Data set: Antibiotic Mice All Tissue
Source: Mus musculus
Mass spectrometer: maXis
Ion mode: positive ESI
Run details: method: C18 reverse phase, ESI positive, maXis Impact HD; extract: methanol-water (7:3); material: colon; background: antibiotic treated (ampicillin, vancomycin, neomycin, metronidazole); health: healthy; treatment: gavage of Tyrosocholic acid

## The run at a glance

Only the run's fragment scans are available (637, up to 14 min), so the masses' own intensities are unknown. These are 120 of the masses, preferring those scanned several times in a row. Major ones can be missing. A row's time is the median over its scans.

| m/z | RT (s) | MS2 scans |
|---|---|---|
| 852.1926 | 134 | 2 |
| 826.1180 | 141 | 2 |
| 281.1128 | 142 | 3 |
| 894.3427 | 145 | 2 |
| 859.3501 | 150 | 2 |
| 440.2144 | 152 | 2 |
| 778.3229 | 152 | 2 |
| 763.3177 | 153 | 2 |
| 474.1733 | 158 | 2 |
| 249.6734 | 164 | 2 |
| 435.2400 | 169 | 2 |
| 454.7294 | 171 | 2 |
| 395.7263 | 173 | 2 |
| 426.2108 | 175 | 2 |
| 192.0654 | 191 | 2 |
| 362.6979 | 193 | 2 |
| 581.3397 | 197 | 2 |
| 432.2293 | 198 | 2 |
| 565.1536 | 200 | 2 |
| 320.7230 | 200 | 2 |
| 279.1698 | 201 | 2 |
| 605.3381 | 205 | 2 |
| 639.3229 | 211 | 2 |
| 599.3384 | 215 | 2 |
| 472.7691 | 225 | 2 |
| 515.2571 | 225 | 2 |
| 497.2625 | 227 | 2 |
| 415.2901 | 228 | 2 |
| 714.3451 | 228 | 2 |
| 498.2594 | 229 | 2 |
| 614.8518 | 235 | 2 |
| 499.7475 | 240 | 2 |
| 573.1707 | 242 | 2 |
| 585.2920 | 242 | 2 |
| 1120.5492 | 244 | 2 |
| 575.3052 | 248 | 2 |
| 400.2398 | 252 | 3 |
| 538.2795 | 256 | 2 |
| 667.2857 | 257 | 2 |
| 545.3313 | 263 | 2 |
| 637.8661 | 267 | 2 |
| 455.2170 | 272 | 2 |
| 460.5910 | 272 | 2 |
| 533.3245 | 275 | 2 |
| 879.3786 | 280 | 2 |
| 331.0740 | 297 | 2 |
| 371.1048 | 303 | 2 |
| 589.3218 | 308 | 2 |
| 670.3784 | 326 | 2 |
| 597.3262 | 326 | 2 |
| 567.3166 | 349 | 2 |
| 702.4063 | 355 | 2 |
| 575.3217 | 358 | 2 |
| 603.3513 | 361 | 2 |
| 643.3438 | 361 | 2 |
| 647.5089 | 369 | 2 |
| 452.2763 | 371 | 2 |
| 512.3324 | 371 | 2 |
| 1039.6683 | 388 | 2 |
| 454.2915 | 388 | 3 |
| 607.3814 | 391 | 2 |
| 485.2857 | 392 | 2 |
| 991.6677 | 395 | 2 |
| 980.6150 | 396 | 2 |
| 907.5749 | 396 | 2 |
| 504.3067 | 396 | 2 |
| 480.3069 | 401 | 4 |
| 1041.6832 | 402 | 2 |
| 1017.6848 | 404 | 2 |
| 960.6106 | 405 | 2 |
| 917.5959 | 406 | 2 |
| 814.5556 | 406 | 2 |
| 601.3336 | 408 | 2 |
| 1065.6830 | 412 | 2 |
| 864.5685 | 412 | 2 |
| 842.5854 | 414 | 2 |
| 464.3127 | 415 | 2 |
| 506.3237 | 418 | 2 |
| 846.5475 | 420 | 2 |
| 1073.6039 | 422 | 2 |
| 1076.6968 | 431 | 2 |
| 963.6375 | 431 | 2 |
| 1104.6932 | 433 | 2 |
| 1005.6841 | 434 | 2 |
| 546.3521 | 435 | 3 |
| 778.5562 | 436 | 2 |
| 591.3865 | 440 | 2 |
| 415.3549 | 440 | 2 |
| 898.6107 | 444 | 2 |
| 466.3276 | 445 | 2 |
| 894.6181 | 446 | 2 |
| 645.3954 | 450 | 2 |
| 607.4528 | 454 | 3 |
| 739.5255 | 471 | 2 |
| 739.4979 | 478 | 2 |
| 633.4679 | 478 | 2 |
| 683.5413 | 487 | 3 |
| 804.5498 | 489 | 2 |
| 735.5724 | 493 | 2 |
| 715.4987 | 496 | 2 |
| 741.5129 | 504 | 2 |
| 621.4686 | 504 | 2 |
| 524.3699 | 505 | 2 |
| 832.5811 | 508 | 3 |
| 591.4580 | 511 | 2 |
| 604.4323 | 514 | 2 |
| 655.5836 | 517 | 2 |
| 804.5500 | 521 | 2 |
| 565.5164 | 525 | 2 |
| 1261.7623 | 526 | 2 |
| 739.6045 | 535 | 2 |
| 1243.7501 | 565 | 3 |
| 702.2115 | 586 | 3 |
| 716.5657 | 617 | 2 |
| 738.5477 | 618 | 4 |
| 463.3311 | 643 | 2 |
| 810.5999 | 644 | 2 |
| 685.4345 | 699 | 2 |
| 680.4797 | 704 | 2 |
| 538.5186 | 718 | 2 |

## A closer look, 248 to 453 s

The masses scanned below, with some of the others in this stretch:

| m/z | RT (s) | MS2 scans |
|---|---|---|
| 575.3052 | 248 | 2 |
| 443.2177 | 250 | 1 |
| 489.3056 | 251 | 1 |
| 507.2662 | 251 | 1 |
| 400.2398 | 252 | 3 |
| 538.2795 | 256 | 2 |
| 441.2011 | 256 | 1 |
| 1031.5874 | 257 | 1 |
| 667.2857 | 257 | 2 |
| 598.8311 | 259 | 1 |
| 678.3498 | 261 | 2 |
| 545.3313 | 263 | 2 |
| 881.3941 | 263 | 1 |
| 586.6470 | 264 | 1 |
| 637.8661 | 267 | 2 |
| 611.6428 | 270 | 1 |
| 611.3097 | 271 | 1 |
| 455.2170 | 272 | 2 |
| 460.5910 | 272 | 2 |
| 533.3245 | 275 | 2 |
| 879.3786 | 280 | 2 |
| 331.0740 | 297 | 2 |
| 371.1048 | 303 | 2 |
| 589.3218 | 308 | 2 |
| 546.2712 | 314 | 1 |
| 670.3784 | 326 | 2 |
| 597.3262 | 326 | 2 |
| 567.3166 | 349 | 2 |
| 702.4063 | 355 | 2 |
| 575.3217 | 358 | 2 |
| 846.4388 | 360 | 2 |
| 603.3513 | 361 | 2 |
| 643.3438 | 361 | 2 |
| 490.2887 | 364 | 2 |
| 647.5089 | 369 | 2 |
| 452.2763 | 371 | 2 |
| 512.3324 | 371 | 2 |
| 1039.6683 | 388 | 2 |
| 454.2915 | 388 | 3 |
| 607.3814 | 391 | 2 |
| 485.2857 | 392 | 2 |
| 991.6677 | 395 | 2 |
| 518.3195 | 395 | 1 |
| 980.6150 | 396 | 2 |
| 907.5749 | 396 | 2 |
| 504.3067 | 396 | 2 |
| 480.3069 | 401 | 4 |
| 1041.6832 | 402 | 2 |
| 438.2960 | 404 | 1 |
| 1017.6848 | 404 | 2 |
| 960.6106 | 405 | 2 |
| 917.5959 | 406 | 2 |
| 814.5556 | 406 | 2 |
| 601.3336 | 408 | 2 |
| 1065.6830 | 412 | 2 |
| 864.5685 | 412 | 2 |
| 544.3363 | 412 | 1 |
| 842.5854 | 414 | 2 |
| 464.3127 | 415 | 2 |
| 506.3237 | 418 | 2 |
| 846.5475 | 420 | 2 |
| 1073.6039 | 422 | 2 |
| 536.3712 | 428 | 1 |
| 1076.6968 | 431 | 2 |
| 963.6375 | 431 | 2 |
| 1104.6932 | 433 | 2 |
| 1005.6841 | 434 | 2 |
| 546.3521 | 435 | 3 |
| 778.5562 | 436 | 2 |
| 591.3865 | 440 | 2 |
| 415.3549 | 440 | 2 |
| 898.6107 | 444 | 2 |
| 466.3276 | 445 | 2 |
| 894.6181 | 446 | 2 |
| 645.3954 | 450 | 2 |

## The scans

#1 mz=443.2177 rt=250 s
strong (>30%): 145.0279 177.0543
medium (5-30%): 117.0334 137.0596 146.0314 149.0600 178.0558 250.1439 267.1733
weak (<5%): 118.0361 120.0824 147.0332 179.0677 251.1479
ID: Fragments: 250.1439 C14H20NO3+, 177.0543 C10H9O3+, 145.0279 C9H5O2+, 137.0596 C8H9O2+. Composition C24H31N2O6+; not identified further. (p = 0.95) Likely class: Cinnamic acids and derivatives.

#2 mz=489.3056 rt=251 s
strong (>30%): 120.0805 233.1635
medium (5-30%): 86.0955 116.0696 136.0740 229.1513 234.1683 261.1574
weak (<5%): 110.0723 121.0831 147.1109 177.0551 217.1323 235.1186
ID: Fragment formulas: 261.1574 C15H21N2O2+, 233.1635 C14H21N2O+, 120.0805 C8H10N+. Composition C26H41N4O5+; not identified further. (p = 1.00) Likely class: Polypeptides.

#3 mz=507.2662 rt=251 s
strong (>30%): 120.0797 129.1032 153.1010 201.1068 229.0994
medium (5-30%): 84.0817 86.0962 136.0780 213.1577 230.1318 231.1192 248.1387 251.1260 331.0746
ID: Fragments with one fitting formula: 120.0797 C8H10N+, 86.0962 C5H12N+. Often a marker: 120.0797 (phenylalanine immonium); isomers are possible.

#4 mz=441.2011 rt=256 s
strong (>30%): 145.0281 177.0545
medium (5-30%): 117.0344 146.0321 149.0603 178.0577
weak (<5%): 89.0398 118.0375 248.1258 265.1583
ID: Characteristic ions: 177.0545 feruloyl acylium. Tentative: Diferuloyl putrescine (C24H28N2O6, [M+H]+), COc1cc(C=CC(=O)NCCCCNC(=O)C=Cc2ccc(O)c(OC)c2)ccc1O, or a close isomer. Class: Benzenoids > Phenols.

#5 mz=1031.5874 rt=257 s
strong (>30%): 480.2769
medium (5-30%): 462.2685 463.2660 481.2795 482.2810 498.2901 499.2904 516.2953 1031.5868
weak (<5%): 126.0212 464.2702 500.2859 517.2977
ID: Composition C52H91N2O14S2+; not identified further. (p = 1.00) Likely class: Steroids and steroid derivatives.

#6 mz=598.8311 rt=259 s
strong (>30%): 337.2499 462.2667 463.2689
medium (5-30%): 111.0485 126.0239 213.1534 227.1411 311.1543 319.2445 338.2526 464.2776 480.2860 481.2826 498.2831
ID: No confident match or formula.

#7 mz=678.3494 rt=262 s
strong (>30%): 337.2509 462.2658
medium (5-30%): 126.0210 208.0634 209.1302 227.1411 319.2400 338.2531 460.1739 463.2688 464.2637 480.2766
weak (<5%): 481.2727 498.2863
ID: Peaks explained: 462.2658 C22H40NO9+, 337.2509 C24H33O+, 319.2400 C24H31+, 227.1411 C16H19O+. Ion C32H56NO12S+, likely [M+H]+ of C32H55NO12S; structure open. (p = 0.95). Likely class: Steroids and steroid derivatives.
Ranked candidates for C32H55NO12S [M+H]+:
CC(CCC(=O)NCCS(=O)(=O)O)C1CCC2C3C(O)CC4CC(OC5OC(CO)C(O)C(O)C5O)CCC4(C)C3CC(O)C12C 0.43
not listed 0.57

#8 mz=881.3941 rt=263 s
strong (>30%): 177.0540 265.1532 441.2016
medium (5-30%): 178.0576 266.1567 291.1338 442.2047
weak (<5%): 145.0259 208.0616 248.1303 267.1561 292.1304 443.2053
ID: Fragment formulas: 291.1338 C15H19N2O4+, 265.1532 C14H21N2O3+, 177.0540 C10H9O3+. Composition C48H57N4O12+; not identified further. (p = 0.97)

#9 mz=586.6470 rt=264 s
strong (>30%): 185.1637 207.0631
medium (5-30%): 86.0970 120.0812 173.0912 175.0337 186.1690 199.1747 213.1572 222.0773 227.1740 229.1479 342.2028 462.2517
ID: Fragments with one fitting formula: 173.0912 C7H13N2O3+, 86.0970 C5H12N+.

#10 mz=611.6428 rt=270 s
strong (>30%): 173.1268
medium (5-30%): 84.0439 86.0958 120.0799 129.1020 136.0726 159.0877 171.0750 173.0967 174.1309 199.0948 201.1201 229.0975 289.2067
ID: Tentative formulas, best first: C39H83N2O2+ 0.12. Fragments with one fitting formula: 171.0750 C7H11N2O3+, 129.1020 C6H13N2O+, 120.0799 C8H10N+, 86.0958 C5H12N+, 84.0439 C4H6NO+. Often a marker: 120.0799 (phenylalanine immonium); isomers are possible.

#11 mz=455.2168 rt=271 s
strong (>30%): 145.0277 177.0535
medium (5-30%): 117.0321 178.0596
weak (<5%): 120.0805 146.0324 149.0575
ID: Composition C25H31N2O6+; not identified further. (p = 1.00) Likely class: Cinnamic acids and derivatives.

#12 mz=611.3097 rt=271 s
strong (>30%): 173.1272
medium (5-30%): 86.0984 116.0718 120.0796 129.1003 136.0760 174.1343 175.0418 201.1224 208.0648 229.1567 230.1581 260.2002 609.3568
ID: Fragments with one fitting formula: 136.0760 C8H10NO+, 120.0796 C8H10N+. Often a marker: 136.0760 (tyrosine immonium), 120.0796 (phenylalanine immonium); isomers are possible.

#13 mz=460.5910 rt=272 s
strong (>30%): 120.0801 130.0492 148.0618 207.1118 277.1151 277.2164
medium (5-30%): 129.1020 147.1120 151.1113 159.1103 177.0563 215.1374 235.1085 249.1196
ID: Fragments with one fitting formula: 151.1113 C10H15O+, 147.1120 C6H15N2O2+, 130.0492 C5H8NO3+, 129.1020 C6H13N2O+, 120.0801 C8H10N+. Often a marker: 120.0801 (phenylalanine immonium); isomers are possible.

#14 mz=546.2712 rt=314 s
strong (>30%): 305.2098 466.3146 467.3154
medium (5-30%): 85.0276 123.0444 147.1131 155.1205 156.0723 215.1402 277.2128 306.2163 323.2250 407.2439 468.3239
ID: Fragments: 466.3146 C26H44NO6+, 305.2098 C19H29O3+, 85.0276 C4H5O2+. Ion C26H44NO9S+, likely [M+H]+ of C26H43NO9S; structure open. (p = 0.90).
Ranked candidates for C26H43NO9S [M+H]+:
C[N+](C)(C)CC(CC(=O)[O-])OC(=O)CCCCCCCCCCCCc1cc(O)cc(OS(=O)(=O)O)c1 (in silico) 0.22
not listed 0.78

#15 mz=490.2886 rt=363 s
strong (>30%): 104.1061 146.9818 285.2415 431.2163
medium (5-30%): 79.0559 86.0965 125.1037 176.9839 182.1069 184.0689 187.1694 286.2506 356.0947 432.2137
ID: Assigned product ions: 431.2163 C19H37NaO7P+, 285.2415 C17H33O3+, 146.9818 C2H5NaO4P+, 104.1061 C5H14NO+, 86.0965 C5H12N+. Level 3: C22H46NO7P | [M+Na]+ | LPC 14:0 or isomer. Compound class: lysophosphatidylcholine.

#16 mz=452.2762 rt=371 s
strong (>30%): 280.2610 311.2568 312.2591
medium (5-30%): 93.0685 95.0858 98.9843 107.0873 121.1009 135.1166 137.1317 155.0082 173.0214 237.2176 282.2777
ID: Assigned product ions: 311.2568 C19H35O3+, 280.2610 C18H34NO+, 98.9843 H4O4P+, 95.0858 C7H11+. LPE 16:1, C21H42NO7P, [M+H]+; lysophosphatidylethanolamine by its class-specific fragments. Double-bond position and branching are not determined.

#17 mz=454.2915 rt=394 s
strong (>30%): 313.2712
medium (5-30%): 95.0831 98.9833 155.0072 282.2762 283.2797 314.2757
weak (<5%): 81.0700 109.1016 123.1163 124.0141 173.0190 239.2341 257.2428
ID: Assigned product ions: 313.2712 C19H37O3+, 282.2762 C18H36NO+, 98.9833 H4O4P+. lysophosphatidylethanolamine; LPE 16:0; C21H44NO7P; [M+H]+.

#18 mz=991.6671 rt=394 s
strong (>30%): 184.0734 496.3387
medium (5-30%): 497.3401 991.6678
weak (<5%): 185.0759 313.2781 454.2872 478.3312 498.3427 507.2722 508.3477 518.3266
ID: Composition C48H101N2O14P2+; not identified further. (p = 0.98) Likely class: Glycerophospholipids.

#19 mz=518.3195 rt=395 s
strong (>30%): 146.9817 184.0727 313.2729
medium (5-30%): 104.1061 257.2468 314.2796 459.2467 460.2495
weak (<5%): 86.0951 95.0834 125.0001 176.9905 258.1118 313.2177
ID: Fragment formulas: 459.2467 C21H41NaO7P+, 313.2729 C19H37O3+, 146.9817 C2H5NaO4P+, 104.1061 C5H14NO+. Composition C24H50NNaO7P+; not identified further. (p = 1.00) Likely class: Glycerophospholipids.

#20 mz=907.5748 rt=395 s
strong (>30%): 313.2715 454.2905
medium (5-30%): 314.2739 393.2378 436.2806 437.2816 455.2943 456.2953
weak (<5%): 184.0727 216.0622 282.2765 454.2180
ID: Composition C42H89N2O14P2+; not identified further. (p = 1.00) Likely class: Glycerophospholipids.

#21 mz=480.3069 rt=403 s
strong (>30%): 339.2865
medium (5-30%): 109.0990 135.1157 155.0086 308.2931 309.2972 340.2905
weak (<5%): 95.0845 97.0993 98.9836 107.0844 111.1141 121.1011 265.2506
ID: Assigned product ions: 339.2865 C21H39O3+, 308.2931 C20H38NO+, 135.1157 C10H15+. [M+H]+ of LPE 18:1, C23H46NO7P (rule-based lipid annotation). The chain is known only by its carbons and double bonds.

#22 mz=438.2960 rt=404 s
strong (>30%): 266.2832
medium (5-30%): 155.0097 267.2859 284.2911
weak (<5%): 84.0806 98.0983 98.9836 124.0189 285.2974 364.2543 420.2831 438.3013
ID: The precursor loses H2O (water) to 420.2831. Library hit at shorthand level: LPE O-16:1 | C21H44NO6P | [M+H]+. Class: ether lysophosphatidylethanolamine.

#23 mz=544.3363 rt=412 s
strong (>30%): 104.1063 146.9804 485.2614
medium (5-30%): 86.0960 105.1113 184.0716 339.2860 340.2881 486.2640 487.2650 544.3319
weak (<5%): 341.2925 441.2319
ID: Peaks explained: 485.2614 C23H43NaO7P+, 146.9804 C2H5NaO4P+, 104.1063 C5H14NO+, 86.0960 C5H12N+. Ion C26H52NNaO7P+, likely [M+Na]+ of C26H52NO7P; structure open. (p = 0.98) Likely class: Glycerophospholipids.

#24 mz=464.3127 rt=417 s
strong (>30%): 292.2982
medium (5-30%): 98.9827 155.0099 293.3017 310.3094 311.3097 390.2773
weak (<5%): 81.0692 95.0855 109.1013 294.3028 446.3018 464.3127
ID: Peaks explained: 310.3094 C20H40NO+, 292.2982 C20H38N+, 155.0099 C3H8O5P+. Composition C23H47NO6P+; not identified further. (p = 1.00) Likely class: Glycerophospholipids.

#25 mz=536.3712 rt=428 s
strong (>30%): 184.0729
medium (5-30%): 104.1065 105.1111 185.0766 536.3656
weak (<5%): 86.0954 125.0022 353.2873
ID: Assigned product ions: 184.0729 C5H15NO4P+, 104.1065 C5H14NO+. lysophosphatidylcholine; LPC 19:1; C27H54NO7P; [M+H]+.

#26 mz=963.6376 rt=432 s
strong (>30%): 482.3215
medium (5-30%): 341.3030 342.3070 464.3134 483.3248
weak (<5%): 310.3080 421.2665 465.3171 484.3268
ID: Composition C46H97N2O14P2+; not identified further. (p = 0.95) Likely class: Glycerophospholipids.

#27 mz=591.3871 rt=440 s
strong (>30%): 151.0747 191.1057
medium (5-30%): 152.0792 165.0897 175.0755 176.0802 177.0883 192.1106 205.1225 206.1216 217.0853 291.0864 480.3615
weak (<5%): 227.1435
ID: Fragments: 217.0853 C13H13O3+, 191.1057 C12H15O2+, 175.0755 C11H11O2+, 151.0747 C9H11O2+. Composition C34H55O8+; not identified further. (p = 0.95) Likely class: Prenol lipids.

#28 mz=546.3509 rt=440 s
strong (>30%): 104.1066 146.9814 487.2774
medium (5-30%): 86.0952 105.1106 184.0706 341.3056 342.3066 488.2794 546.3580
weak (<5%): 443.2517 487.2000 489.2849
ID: Assigned product ions: 487.2774 C23H45NaO7P+, 146.9814 C2H5NaO4P+, 104.1066 C5H14NO+, 86.0952 C5H12N+. LPC 18:0, C26H54NO7P, [M+Na]+ (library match). The spectrum gives chain length, not branching or attachment site. Belongs to lysophosphatidylcholine.

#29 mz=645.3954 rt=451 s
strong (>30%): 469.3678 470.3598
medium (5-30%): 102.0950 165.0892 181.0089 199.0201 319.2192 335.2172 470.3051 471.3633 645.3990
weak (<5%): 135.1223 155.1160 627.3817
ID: Assigned ions: 627.3817 C35H56NaO8+, 469.3678 C31H49O3+, 335.2172 C18H32NaO4+, 199.0201 C6H8NaO6+. Ion C35H58NaO9+, likely [M+Na]+ of C35H58O9; structure open. (p = 0.93)

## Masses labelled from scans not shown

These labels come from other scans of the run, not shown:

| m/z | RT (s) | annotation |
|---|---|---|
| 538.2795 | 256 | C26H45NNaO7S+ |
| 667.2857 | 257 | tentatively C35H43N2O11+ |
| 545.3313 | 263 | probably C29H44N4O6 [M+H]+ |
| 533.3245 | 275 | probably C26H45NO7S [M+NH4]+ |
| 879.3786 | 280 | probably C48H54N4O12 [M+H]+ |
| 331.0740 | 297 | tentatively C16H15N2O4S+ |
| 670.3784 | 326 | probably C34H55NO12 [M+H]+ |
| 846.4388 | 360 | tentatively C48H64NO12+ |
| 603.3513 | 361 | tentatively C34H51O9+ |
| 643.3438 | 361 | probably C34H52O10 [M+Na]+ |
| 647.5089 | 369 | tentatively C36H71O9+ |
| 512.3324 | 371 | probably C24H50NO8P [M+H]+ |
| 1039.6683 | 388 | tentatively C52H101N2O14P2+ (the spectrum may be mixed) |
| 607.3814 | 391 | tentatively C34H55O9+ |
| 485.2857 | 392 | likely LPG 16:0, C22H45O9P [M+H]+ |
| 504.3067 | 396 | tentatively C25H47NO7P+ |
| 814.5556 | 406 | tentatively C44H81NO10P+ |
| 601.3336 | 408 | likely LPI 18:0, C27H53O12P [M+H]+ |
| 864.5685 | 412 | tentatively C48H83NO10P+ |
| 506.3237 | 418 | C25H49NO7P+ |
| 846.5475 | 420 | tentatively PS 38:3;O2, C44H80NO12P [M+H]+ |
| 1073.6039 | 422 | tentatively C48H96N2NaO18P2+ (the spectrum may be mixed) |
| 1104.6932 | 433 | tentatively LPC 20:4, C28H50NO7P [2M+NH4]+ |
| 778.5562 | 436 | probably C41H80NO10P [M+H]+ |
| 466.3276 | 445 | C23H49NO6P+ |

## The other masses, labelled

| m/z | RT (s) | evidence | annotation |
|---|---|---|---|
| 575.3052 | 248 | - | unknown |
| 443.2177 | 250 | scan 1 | C24H31N2O6+ |
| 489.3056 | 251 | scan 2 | C26H41N4O5+ |
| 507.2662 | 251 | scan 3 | unknown |
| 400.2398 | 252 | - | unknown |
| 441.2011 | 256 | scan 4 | tentatively Diferuloyl putrescine or an isomer, C24H28N2O6 [M+H]+ |
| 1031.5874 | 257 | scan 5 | C52H91N2O14S2+ |
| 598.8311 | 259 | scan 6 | unknown |
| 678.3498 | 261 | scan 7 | probably C32H55NO12S [M+H]+ |
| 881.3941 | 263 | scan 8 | C48H57N4O12+ |
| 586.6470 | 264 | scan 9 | unknown |
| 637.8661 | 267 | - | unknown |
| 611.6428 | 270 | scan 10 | unknown |
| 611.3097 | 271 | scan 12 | unknown |
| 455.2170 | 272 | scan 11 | C25H31N2O6+ |
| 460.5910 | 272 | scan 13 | unknown |
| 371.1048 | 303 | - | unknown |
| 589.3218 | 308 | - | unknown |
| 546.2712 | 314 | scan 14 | probably C26H43NO9S [M+H]+ |
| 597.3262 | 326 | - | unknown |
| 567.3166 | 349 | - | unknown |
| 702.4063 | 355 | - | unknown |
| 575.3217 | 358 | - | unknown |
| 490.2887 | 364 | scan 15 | tentatively LPC 14:0 or an isomer, C22H46NO7P [M+Na]+ |
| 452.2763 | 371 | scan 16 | LPE 16:1, C21H42NO7P [M+H]+ |
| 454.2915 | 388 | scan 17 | LPE 16:0, C21H44NO7P [M+H]+ |
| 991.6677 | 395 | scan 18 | C48H101N2O14P2+ |
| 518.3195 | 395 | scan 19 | C24H50NNaO7P+ |
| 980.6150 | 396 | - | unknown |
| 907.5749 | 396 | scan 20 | C42H89N2O14P2+ |
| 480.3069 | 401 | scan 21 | LPE 18:1, C23H46NO7P [M+H]+ |
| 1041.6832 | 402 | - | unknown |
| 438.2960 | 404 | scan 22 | putatively LPE O-16:1, C21H44NO6P [M+H]+ |
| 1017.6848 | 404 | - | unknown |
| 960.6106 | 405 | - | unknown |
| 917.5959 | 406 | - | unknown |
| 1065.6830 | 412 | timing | probably [2M+Na]+ of the molecule that gives 544.3363 (C26H52NO7P) |
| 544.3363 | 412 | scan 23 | probably C26H52NO7P [M+Na]+ |
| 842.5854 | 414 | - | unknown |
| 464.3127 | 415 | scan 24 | C23H47NO6P+ |
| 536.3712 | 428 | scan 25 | LPC 19:1, C27H54NO7P [M+H]+ |
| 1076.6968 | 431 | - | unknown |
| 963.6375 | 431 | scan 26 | C46H97N2O14P2+ |
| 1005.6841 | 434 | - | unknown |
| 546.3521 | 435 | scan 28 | putatively LPC 18:0, C26H54NO7P [M+Na]+ |
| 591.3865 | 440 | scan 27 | C34H55O8+ |
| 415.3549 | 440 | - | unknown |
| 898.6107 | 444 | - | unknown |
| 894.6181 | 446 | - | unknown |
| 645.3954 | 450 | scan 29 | probably C35H58O9 [M+Na]+ |

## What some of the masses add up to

- At 412 s, 2 masses probably come from one molecule, C26H52NO7P: 544.3363 [M+Na]+ and 1065.6830 [2M+Na]+.